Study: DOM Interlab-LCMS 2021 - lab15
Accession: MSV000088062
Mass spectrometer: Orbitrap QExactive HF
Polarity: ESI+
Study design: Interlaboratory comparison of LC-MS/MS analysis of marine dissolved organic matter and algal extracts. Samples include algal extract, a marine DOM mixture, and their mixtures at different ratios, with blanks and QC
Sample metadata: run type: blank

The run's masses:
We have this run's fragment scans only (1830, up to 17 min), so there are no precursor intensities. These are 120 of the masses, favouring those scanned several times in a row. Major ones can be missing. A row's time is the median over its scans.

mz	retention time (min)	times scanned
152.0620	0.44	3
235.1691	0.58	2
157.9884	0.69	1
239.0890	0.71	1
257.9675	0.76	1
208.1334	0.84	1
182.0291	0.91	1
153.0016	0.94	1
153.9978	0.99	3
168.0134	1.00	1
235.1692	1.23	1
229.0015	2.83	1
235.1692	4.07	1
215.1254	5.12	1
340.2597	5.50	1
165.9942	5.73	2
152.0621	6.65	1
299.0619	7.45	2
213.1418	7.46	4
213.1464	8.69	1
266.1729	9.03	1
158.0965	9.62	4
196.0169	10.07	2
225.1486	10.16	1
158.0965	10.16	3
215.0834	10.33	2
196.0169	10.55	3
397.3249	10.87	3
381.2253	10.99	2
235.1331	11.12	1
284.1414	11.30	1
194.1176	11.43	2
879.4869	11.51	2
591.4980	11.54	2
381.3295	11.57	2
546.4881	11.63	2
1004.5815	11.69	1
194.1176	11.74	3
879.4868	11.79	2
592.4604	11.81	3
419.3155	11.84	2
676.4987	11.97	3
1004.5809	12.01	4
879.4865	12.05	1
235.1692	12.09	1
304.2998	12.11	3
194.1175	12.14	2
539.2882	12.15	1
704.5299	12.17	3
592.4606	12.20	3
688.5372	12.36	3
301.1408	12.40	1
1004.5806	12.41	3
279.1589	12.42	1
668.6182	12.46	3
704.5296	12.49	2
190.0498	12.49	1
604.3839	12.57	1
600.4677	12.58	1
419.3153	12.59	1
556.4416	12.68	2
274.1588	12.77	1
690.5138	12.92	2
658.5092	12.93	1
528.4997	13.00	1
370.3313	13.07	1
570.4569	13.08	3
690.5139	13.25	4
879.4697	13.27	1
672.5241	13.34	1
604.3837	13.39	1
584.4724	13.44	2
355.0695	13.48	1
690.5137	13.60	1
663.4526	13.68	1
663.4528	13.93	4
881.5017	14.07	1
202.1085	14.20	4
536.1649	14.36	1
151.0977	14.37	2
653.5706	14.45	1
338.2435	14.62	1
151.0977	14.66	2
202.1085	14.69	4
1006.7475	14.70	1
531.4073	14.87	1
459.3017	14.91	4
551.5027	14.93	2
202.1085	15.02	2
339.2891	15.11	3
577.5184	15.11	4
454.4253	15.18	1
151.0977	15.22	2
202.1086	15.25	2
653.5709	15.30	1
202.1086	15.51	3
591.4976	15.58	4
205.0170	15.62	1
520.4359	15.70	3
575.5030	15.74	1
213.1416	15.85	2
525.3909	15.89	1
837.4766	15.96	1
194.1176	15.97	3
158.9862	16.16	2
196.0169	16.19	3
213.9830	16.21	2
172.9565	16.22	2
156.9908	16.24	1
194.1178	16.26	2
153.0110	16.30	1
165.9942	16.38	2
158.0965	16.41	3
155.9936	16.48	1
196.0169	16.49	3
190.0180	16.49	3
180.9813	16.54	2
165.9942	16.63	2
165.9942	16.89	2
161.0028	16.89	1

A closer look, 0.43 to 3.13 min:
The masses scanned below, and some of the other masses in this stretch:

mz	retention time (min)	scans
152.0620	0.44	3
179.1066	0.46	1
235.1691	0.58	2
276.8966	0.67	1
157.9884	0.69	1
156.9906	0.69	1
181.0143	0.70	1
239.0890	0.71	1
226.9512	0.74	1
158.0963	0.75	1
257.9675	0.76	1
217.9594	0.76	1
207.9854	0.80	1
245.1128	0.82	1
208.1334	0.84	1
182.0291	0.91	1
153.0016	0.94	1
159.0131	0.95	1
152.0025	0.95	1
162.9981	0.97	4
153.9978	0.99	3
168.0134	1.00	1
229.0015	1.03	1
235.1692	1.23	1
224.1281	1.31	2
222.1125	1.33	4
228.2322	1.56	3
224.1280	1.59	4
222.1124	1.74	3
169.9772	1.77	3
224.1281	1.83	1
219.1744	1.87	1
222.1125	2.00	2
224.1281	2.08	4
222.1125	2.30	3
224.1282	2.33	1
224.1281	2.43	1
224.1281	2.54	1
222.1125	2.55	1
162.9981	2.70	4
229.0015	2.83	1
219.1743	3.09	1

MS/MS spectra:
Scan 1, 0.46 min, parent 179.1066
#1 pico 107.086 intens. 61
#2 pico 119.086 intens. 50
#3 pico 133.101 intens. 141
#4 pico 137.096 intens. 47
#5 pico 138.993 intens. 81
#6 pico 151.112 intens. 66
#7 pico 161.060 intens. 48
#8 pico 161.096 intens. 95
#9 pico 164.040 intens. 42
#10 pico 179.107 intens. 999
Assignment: Composition C11H15O2+; not identified further. May be an in-source fragment.
Annotated peaks: 107.086 C8H11+ loss of C3H4O2; 119.086 C9H11+ loss of C2H4O2; 133.101 C10H13+ loss of CH2O2; 137.096 C9H13O+ loss of C2H2O; 151.112 C10H15O+ loss of CO; 161.096 C11H13O+ loss of H2O; 179.107 C11H15O2+ precursor

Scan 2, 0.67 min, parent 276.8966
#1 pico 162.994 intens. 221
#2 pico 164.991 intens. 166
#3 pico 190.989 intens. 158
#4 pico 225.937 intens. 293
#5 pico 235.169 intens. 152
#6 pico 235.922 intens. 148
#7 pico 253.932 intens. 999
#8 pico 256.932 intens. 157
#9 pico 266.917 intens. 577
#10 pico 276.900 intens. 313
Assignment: Likely inorganic or metal-containing ion.

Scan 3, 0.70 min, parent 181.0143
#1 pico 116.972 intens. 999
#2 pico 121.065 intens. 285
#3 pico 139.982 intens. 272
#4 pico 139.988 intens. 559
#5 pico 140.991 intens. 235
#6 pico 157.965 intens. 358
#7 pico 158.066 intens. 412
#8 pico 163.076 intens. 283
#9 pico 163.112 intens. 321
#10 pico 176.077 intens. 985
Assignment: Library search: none. No confident formula.

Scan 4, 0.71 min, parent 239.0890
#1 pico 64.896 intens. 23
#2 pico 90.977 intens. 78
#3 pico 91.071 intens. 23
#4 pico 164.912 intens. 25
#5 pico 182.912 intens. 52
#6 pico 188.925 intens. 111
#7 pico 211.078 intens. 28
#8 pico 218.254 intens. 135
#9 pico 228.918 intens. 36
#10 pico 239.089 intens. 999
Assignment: Tentative composition C10H16NaO5+. Another ion of the same compound would help confirm this.

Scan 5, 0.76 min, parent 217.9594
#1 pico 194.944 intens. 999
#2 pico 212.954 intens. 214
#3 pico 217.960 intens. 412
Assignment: Likely inorganic or metal-containing ion.

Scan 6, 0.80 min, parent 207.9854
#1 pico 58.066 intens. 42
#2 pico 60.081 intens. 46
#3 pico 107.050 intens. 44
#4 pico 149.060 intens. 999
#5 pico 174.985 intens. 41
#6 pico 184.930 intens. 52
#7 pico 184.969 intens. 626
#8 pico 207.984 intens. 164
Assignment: Likely inorganic or metal-containing ion. A better scan would help confirm this.

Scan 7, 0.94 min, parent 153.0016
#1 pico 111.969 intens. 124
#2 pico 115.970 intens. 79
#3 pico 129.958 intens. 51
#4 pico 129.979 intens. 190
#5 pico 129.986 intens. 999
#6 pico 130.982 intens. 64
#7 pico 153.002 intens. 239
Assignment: Likely inorganic or metal-containing ion.

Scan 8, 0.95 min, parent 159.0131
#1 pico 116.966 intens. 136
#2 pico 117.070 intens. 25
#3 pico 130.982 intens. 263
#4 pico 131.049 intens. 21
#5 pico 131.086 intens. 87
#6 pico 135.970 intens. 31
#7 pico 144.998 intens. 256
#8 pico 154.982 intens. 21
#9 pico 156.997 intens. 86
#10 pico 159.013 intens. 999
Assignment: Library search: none. No confident formula. Neutral losses: C2H4 to 130.982, C3H6 to 116.966.

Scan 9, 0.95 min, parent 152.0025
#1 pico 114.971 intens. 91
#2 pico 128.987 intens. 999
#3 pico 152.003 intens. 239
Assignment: Likely inorganic or metal-containing ion.

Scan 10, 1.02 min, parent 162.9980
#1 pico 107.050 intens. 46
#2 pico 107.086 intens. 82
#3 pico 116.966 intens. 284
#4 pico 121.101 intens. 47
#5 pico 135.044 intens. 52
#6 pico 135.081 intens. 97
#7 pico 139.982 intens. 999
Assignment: Likely inorganic or metal-containing ion. A better scan would help confirm this.

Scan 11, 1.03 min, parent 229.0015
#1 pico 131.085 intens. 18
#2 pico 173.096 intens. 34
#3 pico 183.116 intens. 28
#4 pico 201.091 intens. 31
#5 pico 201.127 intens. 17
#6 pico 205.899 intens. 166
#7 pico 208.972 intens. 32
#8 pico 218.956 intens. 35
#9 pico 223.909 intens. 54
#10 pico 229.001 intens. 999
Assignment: Likely inorganic or metal-containing ion. A better scan would help confirm this.

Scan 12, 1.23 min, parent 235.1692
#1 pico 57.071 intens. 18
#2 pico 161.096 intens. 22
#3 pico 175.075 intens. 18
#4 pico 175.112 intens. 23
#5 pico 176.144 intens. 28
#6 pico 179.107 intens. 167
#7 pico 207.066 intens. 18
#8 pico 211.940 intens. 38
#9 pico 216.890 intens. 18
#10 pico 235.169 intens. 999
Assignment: C15H23O2+; most likely C15H22O2 as [M+H]+. No structure assigned.
Ranked candidates for C15H22O2 [M+H]+: 0.04 3,5-Ditert-butyl-4-hydroxybenzaldehyde, CC(C)(C)c1cc(C=O)cc(C(C)(C)C)c1O; 0.04 butan-2-yl 4-tert-butylbenzoate, CCC(C)OC(=O)c1ccc(C(C)(C)C)cc1; 0.03 butyl 4-butylbenzoate, CCCCOC(=O)c1ccc(CCCC)cc1; 0.89 other
Annotated peaks: 57.071 C4H9+ loss of C11H14O2; 161.096 C11H13O+ loss of C4H10O; 175.112 C12H15O+ loss of C3H8O; 179.107 C11H15O2+ loss of C4H8; 235.169 C15H23O2+ precursor

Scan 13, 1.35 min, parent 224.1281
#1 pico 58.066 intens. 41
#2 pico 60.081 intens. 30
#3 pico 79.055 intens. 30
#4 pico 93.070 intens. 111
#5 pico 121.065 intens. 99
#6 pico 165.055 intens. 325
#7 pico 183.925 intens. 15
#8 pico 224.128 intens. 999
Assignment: Composition C12H18NO3+; not identified further.
Annotated peaks: 58.066 C3H8N+ loss of C9H10O3; 60.081 C3H10N+ loss of C9H8O3; 79.055 C6H7+ loss of C6H11NO3; 93.070 C7H9+ loss of C5H9NO3; 121.065 C8H9O+ loss of C4H9NO2; 165.055 C9H9O3+ loss of C3H9N; 224.128 C12H18NO3+ precursor

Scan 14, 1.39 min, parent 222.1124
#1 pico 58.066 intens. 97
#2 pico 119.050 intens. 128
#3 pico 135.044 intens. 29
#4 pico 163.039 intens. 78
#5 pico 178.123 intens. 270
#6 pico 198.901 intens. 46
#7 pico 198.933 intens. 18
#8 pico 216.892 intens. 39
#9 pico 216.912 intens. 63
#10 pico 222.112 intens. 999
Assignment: Composition C12H16NO3+; not identified further.
Annotated peaks: 58.066 C3H8N+ loss of C9H8O3; 119.050 C8H7O+ loss of C4H9NO2; 135.044 C8H7O2+ loss of C4H9NO; 163.039 C9H7O3+ loss of C3H9N; 178.123 C11H16NO+ loss of CO2; 222.112 C12H16NO3+ precursor

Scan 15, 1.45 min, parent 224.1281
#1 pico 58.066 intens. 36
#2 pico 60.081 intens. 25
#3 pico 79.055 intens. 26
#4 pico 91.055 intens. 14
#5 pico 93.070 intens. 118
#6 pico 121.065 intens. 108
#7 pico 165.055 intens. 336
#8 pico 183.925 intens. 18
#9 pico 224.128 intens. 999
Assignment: Composition C12H18NO3+; not identified further.
Ranked candidates for C12H18NO3 [M]+: 0.10 tyrosine betaine, C[N+](C)(C)C(Cc1ccc(O)cc1)C(=O)O; 0.05 C[N+](C)(C)CC(OC(=O)O)c1ccccc1 (in silico); 0.85 other
Annotated peaks: 58.066 C3H8N+ loss of C9H10O3; 60.081 C3H10N+ loss of C9H8O3; 79.055 C6H7+ loss of C6H11NO3; 91.055 C7H7+ loss of C5H11NO3; 93.070 C7H9+ loss of C5H9NO3; 121.065 C8H9O+ loss of C4H9NO2; 165.055 C9H9O3+ loss of C3H9N; 224.128 C12H18NO3+ precursor

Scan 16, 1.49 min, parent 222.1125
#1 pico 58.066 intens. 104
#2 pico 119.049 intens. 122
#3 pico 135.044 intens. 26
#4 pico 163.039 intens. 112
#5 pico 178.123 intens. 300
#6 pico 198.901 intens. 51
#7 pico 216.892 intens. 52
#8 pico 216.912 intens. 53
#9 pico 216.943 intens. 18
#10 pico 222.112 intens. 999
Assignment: Composition C12H16NO3+; not identified further.
Annotated peaks: 58.066 C3H8N+ loss of C9H8O3; 119.049 C8H7O+ loss of C4H9NO2; 135.044 C8H7O2+ loss of C4H9NO; 163.039 C9H7O3+ loss of C3H9N; 178.123 C11H16NO+ loss of CO2; 222.112 C12H16NO3+ precursor

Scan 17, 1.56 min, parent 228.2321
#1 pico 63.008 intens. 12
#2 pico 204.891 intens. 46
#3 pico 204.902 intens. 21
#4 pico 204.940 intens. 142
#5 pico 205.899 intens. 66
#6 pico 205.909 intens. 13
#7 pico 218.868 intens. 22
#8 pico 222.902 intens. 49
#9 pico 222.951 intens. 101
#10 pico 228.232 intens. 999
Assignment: Likely inorganic or metal-containing ion.

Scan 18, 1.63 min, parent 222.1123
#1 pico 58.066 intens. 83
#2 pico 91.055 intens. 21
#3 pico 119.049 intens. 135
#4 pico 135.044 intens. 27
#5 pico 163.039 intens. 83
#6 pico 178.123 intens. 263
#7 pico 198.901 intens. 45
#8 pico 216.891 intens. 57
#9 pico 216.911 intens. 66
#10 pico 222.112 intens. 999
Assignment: Composition C12H16NO3+; not identified further.
Annotated peaks: 58.066 C3H8N+ loss of C9H8O3; 91.055 C7H7+ loss of C5H9NO3; 119.049 C8H7O+ loss of C4H9NO2; 135.044 C8H7O2+ loss of C4H9NO; 163.039 C9H7O3+ loss of C3H9N; 178.123 C11H16NO+ loss of CO2; 222.112 C12H16NO3+ precursor

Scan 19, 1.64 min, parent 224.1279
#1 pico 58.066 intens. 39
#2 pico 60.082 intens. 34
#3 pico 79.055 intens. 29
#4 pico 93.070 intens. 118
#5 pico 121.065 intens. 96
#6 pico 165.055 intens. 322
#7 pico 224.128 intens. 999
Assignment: Composition C12H18NO3+; not identified further.
Ranked candidates for C12H18NO3 [M]+: 0.10 tyrosine betaine, C[N+](C)(C)C(Cc1ccc(O)cc1)C(=O)O; 0.05 C[N+](C)(C)CC(OC(=O)O)c1ccccc1 (in silico); 0.85 other
Annotated peaks: 58.066 C3H8N+ loss of C9H10O3; 60.082 C3H10N+ loss of C9H8O3; 79.055 C6H7+ loss of C6H11NO3; 93.070 C7H9+ loss of C5H9NO3; 121.065 C8H9O+ loss of C4H9NO2; 165.055 C9H9O3+ loss of C3H9N; 224.128 C12H18NO3+ precursor

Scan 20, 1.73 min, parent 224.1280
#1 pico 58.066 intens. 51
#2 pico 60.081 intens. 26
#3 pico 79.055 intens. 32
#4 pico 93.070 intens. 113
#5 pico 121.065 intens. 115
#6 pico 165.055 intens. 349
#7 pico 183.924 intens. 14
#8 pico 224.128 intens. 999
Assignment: Composition C12H18NO3+; not identified further.
Annotated peaks: 58.066 C3H8N+ loss of C9H10O3; 60.081 C3H10N+ loss of C9H8O3; 79.055 C6H7+ loss of C6H11NO3; 93.070 C7H9+ loss of C5H9NO3; 121.065 C8H9O+ loss of C4H9NO2; 165.055 C9H9O3+ loss of C3H9N; 224.128 C12H18NO3+ precursor

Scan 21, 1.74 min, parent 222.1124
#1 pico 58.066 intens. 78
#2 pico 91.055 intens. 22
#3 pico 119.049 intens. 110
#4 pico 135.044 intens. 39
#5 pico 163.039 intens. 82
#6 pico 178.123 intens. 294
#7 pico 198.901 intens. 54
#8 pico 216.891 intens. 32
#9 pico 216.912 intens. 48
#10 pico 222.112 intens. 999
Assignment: Composition C12H16NO3+; not identified further.
Annotated peaks: 58.066 C3H8N+ loss of C9H8O3; 91.055 C7H7+ loss of C5H9NO3; 119.049 C8H7O+ loss of C4H9NO2; 135.044 C8H7O2+ loss of C4H9NO; 163.039 C9H7O3+ loss of C3H9N; 178.123 C11H16NO+ loss of CO2; 222.112 C12H16NO3+ precursor

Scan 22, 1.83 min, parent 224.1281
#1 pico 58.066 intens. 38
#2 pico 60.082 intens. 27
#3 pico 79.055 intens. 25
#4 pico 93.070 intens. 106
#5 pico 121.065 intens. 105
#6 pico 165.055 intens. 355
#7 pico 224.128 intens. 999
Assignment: Composition C12H18NO3+; not identified further.
Ranked candidates for C12H18NO3 [M]+: 0.10 tyrosine betaine, C[N+](C)(C)C(Cc1ccc(O)cc1)C(=O)O; 0.05 C[N+](C)(C)CC(OC(=O)O)c1ccccc1 (in silico); 0.85 other
Annotated peaks: 58.066 C3H8N+ loss of C9H10O3; 60.082 C3H10N+ loss of C9H8O3; 79.055 C6H7+ loss of C6H11NO3; 93.070 C7H9+ loss of C5H9NO3; 121.065 C8H9O+ loss of C4H9NO2; 165.055 C9H9O3+ loss of C3H9N; 224.128 C12H18NO3+ precursor

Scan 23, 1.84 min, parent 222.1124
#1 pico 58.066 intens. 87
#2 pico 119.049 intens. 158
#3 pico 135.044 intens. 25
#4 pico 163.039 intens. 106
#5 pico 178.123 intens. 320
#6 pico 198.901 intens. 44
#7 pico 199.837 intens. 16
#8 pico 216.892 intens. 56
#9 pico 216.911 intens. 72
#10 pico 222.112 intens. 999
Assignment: Composition C12H16NO3+; not identified further.
Annotated peaks: 58.066 C3H8N+ loss of C9H8O3; 119.049 C8H7O+ loss of C4H9NO2; 135.044 C8H7O2+ loss of C4H9NO; 163.039 C9H7O3+ loss of C3H9N; 178.123 C11H16NO+ loss of CO2; 222.112 C12H16NO3+ precursor

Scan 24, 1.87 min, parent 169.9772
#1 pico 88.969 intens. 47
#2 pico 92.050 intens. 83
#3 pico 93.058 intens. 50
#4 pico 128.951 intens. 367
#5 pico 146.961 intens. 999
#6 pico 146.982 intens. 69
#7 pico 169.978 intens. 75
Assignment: Likely inorganic or metal-containing ion.

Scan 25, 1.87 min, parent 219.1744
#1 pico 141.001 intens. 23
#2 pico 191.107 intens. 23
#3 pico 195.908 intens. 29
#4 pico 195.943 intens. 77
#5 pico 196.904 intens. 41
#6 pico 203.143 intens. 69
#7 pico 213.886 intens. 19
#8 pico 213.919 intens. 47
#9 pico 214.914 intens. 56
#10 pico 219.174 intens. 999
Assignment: Tentative composition C15H23O+.

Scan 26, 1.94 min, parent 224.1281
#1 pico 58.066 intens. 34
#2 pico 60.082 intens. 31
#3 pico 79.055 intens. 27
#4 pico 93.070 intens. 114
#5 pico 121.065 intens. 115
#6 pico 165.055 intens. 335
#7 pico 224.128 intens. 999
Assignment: Composition C12H18NO3+; not identified further.
Ranked candidates for C12H18NO3 [M]+: 0.10 tyrosine betaine, C[N+](C)(C)C(Cc1ccc(O)cc1)C(=O)O; 0.05 C[N+](C)(C)CC(OC(=O)O)c1ccccc1 (in silico); 0.85 other
Annotated peaks: 58.066 C3H8N+ loss of C9H10O3; 60.082 C3H10N+ loss of C9H8O3; 79.055 C6H7+ loss of C6H11NO3; 93.070 C7H9+ loss of C5H9NO3; 121.065 C8H9O+ loss of C4H9NO2; 165.055 C9H9O3+ loss of C3H9N; 224.128 C12H18NO3+ precursor

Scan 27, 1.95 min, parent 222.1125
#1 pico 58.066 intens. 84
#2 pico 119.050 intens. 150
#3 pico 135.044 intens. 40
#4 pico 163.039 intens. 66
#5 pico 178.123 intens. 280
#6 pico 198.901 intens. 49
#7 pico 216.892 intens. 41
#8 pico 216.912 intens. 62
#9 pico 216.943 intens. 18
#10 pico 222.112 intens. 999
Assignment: Composition C12H16NO3+; not identified further.
Annotated peaks: 58.066 C3H8N+ loss of C9H8O3; 119.050 C8H7O+ loss of C4H9NO2; 135.044 C8H7O2+ loss of C4H9NO; 163.039 C9H7O3+ loss of C3H9N; 178.123 C11H16NO+ loss of CO2; 222.112 C12H16NO3+ precursor

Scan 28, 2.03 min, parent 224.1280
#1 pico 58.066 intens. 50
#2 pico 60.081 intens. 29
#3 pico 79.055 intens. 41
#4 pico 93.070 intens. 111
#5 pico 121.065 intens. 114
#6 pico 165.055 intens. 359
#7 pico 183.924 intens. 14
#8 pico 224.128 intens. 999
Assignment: Composition C12H18NO3+; not identified further.
Ranked candidates for C12H18NO3 [M]+: 0.10 tyrosine betaine, C[N+](C)(C)C(Cc1ccc(O)cc1)C(=O)O; 0.05 C[N+](C)(C)CC(OC(=O)O)c1ccccc1 (in silico); 0.85 other
Annotated peaks: 58.066 C3H8N+ loss of C9H10O3; 60.081 C3H10N+ loss of C9H8O3; 79.055 C6H7+ loss of C6H11NO3; 93.070 C7H9+ loss of C5H9NO3; 121.065 C8H9O+ loss of C4H9NO2; 165.055 C9H9O3+ loss of C3H9N; 224.128 C12H18NO3+ precursor

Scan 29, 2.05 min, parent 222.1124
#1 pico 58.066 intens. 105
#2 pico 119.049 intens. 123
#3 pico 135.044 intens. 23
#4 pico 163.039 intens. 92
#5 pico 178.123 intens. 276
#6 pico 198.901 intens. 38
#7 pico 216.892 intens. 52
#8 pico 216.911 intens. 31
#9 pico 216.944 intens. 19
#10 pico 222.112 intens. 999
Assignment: Composition C12H16NO3+; not identified further.
Annotated peaks: 58.066 C3H8N+ loss of C9H8O3; 119.049 C8H7O+ loss of C4H9NO2; 135.044 C8H7O2+ loss of C4H9NO; 163.039 C9H7O3+ loss of C3H9N; 178.123 C11H16NO+ loss of CO2; 222.112 C12H16NO3+ precursor

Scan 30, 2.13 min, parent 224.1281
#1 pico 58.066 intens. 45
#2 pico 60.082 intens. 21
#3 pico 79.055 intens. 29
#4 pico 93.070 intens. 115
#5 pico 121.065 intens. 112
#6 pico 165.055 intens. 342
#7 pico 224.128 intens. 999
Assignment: Composition C12H18NO3+; not identified further.
Ranked candidates for C12H18NO3 [M]+: 0.10 tyrosine betaine, C[N+](C)(C)C(Cc1ccc(O)cc1)C(=O)O; 0.05 C[N+](C)(C)CC(OC(=O)O)c1ccccc1 (in silico); 0.85 other
Annotated peaks: 58.066 C3H8N+ loss of C9H10O3; 60.082 C3H10N+ loss of C9H8O3; 79.055 C6H7+ loss of C6H11NO3; 93.070 C7H9+ loss of C5H9NO3; 121.065 C8H9O+ loss of C4H9NO2; 165.055 C9H9O3+ loss of C3H9N; 224.128 C12H18NO3+ precursor

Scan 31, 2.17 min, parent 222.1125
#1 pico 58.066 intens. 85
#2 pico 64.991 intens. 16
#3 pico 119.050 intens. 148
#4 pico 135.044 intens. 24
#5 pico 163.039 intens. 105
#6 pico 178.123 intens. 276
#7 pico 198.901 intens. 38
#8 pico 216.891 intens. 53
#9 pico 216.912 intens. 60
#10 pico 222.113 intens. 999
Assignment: Composition C12H16NO3+; not identified further.
Annotated peaks: 58.066 C3H8N+ loss of C9H8O3; 119.050 C8H7O+ loss of C4H9NO2; 135.044 C8H7O2+ loss of C4H9NO; 163.039 C9H7O3+ loss of C3H9N; 178.123 C11H16NO+ loss of CO2; 222.113 C12H16NO3+ precursor

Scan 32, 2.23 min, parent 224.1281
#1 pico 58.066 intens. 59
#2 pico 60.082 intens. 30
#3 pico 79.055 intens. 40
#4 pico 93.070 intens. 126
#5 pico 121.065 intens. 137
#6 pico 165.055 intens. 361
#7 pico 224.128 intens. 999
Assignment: Composition C12H18NO3+; not identified further.
Ranked candidates for C12H18NO3 [M]+: 0.10 tyrosine betaine, C[N+](C)(C)C(Cc1ccc(O)cc1)C(=O)O; 0.05 C[N+](C)(C)CC(OC(=O)O)c1ccccc1 (in silico); 0.85 other
Annotated peaks: 58.066 C3H8N+ loss of C9H10O3; 60.082 C3H10N+ loss of C9H8O3; 79.055 C6H7+ loss of C6H11NO3; 93.070 C7H9+ loss of C5H9NO3; 121.065 C8H9O+ loss of C4H9NO2; 165.055 C9H9O3+ loss of C3H9N; 224.128 C12H18NO3+ precursor

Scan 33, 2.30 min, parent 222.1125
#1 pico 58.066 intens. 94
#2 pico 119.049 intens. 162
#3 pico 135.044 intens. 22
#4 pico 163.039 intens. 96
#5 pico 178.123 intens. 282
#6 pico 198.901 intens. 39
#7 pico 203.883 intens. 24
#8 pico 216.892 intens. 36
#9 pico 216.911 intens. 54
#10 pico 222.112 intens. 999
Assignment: Composition C12H16NO3+; not identified further.
Annotated peaks: 58.066 C3H8N+ loss of C9H8O3; 119.049 C8H7O+ loss of C4H9NO2; 135.044 C8H7O2+ loss of C4H9NO; 163.039 C9H7O3+ loss of C3H9N; 178.123 C11H16NO+ loss of CO2; 222.112 C12H16NO3+ precursor

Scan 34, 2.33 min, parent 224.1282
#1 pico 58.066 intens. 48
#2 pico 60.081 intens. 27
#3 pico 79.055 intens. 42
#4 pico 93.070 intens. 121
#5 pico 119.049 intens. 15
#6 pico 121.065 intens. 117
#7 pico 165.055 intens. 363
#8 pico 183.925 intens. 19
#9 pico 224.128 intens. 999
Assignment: Composition C12H18NO3+; not identified further.
Annotated peaks: 58.066 C3H8N+ loss of C9H10O3; 60.081 C3H10N+ loss of C9H8O3; 79.055 C6H7+ loss of C6H11NO3; 93.070 C7H9+ loss of C5H9NO3; 119.049 C8H7O+ loss of C4H11NO2; 121.065 C8H9O+ loss of C4H9NO2; 165.055 C9H9O3+ loss of C3H9N; 224.128 C12H18NO3+ precursor

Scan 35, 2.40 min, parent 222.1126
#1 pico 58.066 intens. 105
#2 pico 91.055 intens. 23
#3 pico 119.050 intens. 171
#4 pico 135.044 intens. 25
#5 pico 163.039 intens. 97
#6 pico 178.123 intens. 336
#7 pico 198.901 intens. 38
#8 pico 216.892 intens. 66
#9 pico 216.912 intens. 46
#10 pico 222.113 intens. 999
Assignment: Composition C12H16NO3+; not identified further.
Annotated peaks: 58.066 C3H8N+ loss of C9H8O3; 91.055 C7H7+ loss of C5H9NO3; 119.050 C8H7O+ loss of C4H9NO2; 135.044 C8H7O2+ loss of C4H9NO; 163.039 C9H7O3+ loss of C3H9N; 178.123 C11H16NO+ loss of CO2; 222.113 C12H16NO3+ precursor

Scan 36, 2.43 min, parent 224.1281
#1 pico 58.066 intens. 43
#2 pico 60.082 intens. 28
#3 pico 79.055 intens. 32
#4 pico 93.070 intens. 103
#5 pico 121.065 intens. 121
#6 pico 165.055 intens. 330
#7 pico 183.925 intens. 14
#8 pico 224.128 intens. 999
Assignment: Composition C12H18NO3+; not identified further.
Annotated peaks: 58.066 C3H8N+ loss of C9H10O3; 60.082 C3H10N+ loss of C9H8O3; 79.055 C6H7+ loss of C6H11NO3; 93.070 C7H9+ loss of C5H9NO3; 121.065 C8H9O+ loss of C4H9NO2; 165.055 C9H9O3+ loss of C3H9N; 224.128 C12H18NO3+ precursor

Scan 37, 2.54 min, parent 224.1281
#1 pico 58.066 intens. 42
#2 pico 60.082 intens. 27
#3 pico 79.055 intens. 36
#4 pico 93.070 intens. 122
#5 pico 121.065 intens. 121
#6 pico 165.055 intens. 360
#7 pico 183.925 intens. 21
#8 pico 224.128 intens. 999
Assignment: Composition C12H18NO3+; not identified further.
Ranked candidates for C12H18NO3 [M]+: 0.10 tyrosine betaine, C[N+](C)(C)C(Cc1ccc(O)cc1)C(=O)O; 0.05 C[N+](C)(C)CC(OC(=O)O)c1ccccc1 (in silico); 0.85 other
Annotated peaks: 58.066 C3H8N+ loss of C9H10O3; 60.082 C3H10N+ loss of C9H8O3; 79.055 C6H7+ loss of C6H11NO3; 93.070 C7H9+ loss of C5H9NO3; 121.065 C8H9O+ loss of C4H9NO2; 165.055 C9H9O3+ loss of C3H9N; 224.128 C12H18NO3+ precursor

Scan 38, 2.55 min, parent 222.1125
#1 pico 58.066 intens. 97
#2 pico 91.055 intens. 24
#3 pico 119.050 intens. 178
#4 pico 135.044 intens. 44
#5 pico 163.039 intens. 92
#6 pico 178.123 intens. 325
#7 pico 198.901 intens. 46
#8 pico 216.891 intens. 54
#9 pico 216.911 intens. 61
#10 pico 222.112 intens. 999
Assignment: Composition C12H16NO3+; not identified further.
Annotated peaks: 58.066 C3H8N+ loss of C9H8O3; 91.055 C7H7+ loss of C5H9NO3; 119.050 C8H7O+ loss of C4H9NO2; 135.044 C8H7O2+ loss of C4H9NO; 163.039 C9H7O3+ loss of C3H9N; 178.123 C11H16NO+ loss of CO2; 222.112 C12H16NO3+ precursor

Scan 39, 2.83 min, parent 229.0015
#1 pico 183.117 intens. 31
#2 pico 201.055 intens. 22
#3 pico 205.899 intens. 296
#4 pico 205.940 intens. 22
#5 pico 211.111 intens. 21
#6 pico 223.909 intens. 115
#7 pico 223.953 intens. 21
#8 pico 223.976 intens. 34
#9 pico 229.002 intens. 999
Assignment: Likely inorganic or metal-containing ion.

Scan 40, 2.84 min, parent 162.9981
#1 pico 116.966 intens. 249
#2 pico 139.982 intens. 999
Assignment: Likely inorganic or metal-containing ion.

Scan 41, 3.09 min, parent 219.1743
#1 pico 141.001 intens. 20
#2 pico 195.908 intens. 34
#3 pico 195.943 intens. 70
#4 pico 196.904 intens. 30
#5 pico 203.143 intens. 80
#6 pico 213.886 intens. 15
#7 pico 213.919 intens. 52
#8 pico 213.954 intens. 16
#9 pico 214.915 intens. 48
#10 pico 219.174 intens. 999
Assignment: Tentative composition C15H23O+.

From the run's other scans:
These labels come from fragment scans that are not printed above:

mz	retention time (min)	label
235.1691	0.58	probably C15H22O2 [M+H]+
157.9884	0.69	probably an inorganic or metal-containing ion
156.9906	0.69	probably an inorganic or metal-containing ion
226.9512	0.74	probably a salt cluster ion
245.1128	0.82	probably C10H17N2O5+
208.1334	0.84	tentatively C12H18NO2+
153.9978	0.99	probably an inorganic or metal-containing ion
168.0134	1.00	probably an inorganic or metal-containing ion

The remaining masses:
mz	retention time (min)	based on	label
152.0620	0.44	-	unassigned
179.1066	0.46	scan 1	C11H15O2+
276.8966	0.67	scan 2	probably an inorganic or metal-containing ion
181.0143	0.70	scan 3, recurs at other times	unassigned (perhaps background, or a peak's tail)
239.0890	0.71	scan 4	tentatively C10H16NaO5+
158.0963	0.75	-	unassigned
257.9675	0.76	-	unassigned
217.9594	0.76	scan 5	probably an inorganic or metal-containing ion
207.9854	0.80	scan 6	probably an inorganic or metal-containing ion
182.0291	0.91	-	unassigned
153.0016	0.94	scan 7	probably an inorganic or metal-containing ion
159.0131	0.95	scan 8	unassigned
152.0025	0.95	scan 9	probably an inorganic or metal-containing ion
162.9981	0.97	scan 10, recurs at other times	probably an inorganic or metal-containing ion (perhaps background, or a peak's tail)
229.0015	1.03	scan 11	probably an inorganic or metal-containing ion
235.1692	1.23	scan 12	probably C15H22O2 [M+H]+
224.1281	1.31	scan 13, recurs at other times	C12H18NO3+ (perhaps background, or a peak's tail)
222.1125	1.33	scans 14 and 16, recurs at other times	C12H16NO3+ (perhaps background, or a peak's tail)
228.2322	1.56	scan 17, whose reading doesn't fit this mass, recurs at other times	unassigned (perhaps background, or a peak's tail)
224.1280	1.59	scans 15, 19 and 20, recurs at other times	C12H18NO3+ (perhaps background, or a peak's tail)
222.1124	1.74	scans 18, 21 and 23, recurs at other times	C12H16NO3+ (perhaps background, or a peak's tail)
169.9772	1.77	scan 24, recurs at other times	probably an inorganic or metal-containing ion (perhaps background, or a peak's tail)
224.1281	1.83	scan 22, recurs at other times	C12H18NO3+ (perhaps background, or a peak's tail)
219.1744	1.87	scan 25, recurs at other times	tentatively C15H23O+ (perhaps background, or a peak's tail)
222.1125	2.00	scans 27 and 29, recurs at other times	C12H16NO3+ (perhaps background, or a peak's tail)
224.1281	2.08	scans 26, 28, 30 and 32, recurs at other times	C12H18NO3+ (perhaps background, or a peak's tail)
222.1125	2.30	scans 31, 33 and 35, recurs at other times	C12H16NO3+ (perhaps background, or a peak's tail)
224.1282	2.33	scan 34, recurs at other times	C12H18NO3+ (perhaps background, or a peak's tail)
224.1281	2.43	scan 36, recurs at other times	C12H18NO3+ (perhaps background, or a peak's tail)
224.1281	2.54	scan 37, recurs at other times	C12H18NO3+ (perhaps background, or a peak's tail)
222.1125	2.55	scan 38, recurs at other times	C12H16NO3+ (perhaps background, or a peak's tail)
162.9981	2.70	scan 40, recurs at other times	probably an inorganic or metal-containing ion (perhaps background, or a peak's tail)
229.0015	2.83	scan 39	probably an inorganic or metal-containing ion
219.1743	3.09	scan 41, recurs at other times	tentatively C15H23O+ (perhaps background, or a peak's tail)